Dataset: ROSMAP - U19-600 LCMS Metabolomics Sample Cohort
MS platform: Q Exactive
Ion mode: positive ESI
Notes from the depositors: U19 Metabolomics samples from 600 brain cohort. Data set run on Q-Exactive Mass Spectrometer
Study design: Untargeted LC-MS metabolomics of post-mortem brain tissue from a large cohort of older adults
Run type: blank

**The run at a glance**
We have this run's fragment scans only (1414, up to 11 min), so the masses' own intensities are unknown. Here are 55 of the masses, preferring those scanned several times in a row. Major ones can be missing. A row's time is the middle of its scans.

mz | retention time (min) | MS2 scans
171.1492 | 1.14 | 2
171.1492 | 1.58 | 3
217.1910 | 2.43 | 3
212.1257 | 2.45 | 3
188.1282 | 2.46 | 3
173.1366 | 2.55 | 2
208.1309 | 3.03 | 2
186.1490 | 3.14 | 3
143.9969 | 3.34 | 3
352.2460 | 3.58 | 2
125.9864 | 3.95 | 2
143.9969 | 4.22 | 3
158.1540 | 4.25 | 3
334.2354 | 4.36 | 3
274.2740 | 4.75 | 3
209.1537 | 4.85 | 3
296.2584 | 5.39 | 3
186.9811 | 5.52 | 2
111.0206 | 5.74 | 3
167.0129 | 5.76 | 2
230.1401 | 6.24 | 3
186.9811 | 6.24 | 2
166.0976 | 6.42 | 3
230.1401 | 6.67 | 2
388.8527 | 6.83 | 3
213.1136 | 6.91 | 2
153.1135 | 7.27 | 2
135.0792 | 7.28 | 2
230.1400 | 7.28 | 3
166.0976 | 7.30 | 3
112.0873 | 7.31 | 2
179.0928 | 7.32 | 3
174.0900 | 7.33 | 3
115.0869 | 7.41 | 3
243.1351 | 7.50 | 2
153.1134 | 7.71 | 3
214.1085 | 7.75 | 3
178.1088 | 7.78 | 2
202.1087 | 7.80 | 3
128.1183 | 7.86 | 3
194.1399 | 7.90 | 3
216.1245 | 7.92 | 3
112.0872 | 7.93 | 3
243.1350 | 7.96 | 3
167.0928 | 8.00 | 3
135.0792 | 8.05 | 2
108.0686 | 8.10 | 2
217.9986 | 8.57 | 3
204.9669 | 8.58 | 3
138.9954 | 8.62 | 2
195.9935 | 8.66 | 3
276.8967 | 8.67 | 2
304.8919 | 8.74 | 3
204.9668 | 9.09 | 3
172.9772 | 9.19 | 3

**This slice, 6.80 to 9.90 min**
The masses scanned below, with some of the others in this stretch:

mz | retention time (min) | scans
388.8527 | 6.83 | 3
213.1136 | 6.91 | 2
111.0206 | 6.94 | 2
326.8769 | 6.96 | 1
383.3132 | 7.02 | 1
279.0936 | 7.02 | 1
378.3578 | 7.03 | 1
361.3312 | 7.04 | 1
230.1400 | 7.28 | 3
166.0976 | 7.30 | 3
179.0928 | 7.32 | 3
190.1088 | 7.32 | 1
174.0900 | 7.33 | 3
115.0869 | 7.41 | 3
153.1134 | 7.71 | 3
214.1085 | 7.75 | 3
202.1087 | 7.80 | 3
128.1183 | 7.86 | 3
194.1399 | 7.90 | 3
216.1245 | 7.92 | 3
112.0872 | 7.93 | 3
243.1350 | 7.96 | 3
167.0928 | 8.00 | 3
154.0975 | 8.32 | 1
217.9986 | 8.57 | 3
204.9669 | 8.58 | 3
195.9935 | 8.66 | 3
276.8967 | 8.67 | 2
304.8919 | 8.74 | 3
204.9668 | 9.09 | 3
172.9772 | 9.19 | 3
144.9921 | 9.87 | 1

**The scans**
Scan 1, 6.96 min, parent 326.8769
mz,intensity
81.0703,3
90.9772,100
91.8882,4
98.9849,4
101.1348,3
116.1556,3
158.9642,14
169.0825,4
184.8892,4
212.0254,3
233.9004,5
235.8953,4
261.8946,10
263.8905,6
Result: Probably not a sample metabolite as such: salt cluster ion, C2H6O6Cl2Na4K+. Estimated probability 0.97.

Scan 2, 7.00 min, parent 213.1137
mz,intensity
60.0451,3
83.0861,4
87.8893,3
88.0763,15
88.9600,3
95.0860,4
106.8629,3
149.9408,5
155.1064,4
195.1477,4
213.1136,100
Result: Best ion formula, uncertain: C12H13N4+. This ion alone may not settle the call.

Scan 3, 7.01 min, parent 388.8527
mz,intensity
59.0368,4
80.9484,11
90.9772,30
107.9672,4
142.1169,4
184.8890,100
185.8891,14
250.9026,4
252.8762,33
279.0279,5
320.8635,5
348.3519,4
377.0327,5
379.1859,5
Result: Likely inorganic or metal-containing ion. Estimated probability 0.80.

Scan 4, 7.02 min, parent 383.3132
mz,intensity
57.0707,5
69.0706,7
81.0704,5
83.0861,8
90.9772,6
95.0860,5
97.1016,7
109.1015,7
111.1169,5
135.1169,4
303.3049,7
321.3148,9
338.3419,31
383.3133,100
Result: C21H44NaO4+; most likely C21H44O4 as [M+Na]+. No structure assigned. Estimated probability 0.91. Likely class: Organooxygen compounds. This ion alone may not settle the call.
Annotated peaks:
m/z 57.0707 C4H9+
m/z 69.0706 C5H9+
m/z 81.0704 C6H9+
m/z 83.0861 C6H11+
m/z 95.0860 C7H11+
m/z 97.1016 C7H13+
m/z 109.1015 C8H13+
m/z 111.1169 C8H15+
m/z 135.1169 C10H15+
m/z 321.3148 C20H42NaO+ (CH2O3 lost)
m/z 383.3133 C21H44NaO4+ (precursor)

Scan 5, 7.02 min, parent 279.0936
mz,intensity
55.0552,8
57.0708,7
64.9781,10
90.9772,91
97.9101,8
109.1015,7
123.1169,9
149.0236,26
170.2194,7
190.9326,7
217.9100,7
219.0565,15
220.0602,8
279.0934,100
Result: Best ion formula, uncertain: C18H16OP+. This scan alone may not settle the call. Much of the strong signal is not assigned to this ion.

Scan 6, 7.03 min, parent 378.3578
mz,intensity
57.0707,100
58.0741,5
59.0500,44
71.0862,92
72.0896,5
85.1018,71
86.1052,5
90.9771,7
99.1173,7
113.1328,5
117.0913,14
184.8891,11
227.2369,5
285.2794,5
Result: Elutes with scan 4, and together they fit one molecule, C21H44O4, as [M+Na]+ there and [M+NH4]+ here. [M+NH4]+ of C21H44O4; a weak lead is 1-[1-(1-dodecoxypropan-2-yloxy)propan-2-yloxy]propan-2-ol, CCCCCCCCCCCCOCC(C)OCC(C)OCC(C)O or something close to it. Estimated probability 0.69.
Annotated peaks:
m/z 57.0707 C4H9+
m/z 59.0500 C3H7O+
m/z 71.0862 C5H11+
m/z 85.1018 C6H13+
m/z 99.1173 C7H15+
m/z 113.1328 C8H17+
m/z 117.0913 C6H13O2+
m/z 285.2794 C18H37O2+

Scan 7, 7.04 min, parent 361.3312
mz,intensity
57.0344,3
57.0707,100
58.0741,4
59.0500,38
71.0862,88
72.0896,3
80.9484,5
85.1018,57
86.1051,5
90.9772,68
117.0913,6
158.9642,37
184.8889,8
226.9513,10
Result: Elutes with scan 6, and together they fit one molecule, C21H44O4, as [M+NH4]+ there and [M+H]+ here. So this ion is probably C21H45O4+.
Annotated peaks:
m/z 57.0707 C4H9+
m/z 59.0500 C3H7O+
m/z 71.0862 C5H11+
m/z 85.1018 C6H13+
m/z 117.0913 C6H13O2+
Possible structures for C21H44O4 [M+H]+ (probability):
1-[1-(1-dodecoxypropan-2-yloxy)propan-2-yloxy]propan-2-ol, CCCCCCCCCCCCOCC(C)OCC(C)OCC(C)O, p=0.45
none of these, p=0.55

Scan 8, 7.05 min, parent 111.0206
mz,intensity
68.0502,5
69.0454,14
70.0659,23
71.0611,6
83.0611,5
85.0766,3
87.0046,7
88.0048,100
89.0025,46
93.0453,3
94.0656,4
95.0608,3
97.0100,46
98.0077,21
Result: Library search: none. Formula: undetermined.

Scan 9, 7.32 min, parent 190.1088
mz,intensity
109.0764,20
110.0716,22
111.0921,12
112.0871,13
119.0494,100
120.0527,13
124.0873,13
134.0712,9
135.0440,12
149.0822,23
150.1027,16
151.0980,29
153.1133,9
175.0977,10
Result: Composition C9H12N5+; not identified further. This scan alone may not settle the call.

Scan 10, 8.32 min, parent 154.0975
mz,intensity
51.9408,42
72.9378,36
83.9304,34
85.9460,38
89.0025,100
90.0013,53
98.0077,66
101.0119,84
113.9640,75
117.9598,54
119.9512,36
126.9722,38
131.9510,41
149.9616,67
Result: Best ion formula, uncertain: C7H12N3O+. Much of the strong signal is not assigned to this ion.

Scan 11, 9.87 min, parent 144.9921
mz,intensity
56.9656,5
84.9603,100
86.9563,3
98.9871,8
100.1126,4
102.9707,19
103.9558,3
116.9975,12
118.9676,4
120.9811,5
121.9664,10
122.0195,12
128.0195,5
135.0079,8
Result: Likely inorganic or metal-containing ion. Estimated probability 0.80.

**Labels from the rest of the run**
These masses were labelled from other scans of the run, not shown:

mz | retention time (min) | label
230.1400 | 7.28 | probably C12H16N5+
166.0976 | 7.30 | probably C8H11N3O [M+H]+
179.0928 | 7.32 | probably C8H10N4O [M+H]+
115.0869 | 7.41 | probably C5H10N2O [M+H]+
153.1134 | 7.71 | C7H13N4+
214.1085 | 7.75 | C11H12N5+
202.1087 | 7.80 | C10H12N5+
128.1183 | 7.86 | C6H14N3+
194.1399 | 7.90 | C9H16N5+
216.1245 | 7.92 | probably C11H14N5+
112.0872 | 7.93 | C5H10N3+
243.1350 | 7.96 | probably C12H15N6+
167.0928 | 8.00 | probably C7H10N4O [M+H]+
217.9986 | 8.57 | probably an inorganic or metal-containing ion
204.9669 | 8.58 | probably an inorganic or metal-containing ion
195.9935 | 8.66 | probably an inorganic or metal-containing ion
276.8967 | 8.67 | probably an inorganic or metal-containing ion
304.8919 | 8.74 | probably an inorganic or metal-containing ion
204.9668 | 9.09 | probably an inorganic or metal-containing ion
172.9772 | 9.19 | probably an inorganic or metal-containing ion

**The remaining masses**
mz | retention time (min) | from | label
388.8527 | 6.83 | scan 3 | probably an inorganic or metal-containing ion
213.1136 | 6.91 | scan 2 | tentatively C12H13N4+
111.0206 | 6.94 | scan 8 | not assigned
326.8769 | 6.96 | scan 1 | probably a salt cluster ion
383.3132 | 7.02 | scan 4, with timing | probably [M+Na]+ of the molecule that gives 378.3578 (C21H44O4), usually a lab contaminant
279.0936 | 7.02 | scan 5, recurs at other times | tentatively C18H16OP+ (the spectrum may be mixed) (perhaps background, or a peak's tail)
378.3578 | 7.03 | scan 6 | tentatively 1-[1-(1-dodecoxypropan-2-yloxy)propan-2-yloxy]propan-2-ol or an isomer, C21H44O4 [M+NH4]+, usually a lab contaminant
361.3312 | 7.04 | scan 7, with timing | probably [M+H]+ of the molecule that gives 378.3578 (C21H44O4), usually a lab contaminant
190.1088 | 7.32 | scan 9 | probably C9H12N5+
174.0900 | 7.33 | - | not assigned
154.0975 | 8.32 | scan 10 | tentatively C7H12N3O+ (the spectrum may be mixed)
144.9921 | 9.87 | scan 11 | probably an inorganic or metal-containing ion

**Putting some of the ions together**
- At 7.03 min, 3 masses probably come from one molecule, tentatively 1-[1-(1-dodecoxypropan-2-yloxy)propan-2-yloxy]propan-2-ol or an isomer (C21H44O4), usually a lab contaminant: 378.3578 [M+NH4]+, 361.3312 [M+H]+ and 383.3132 [M+Na]+.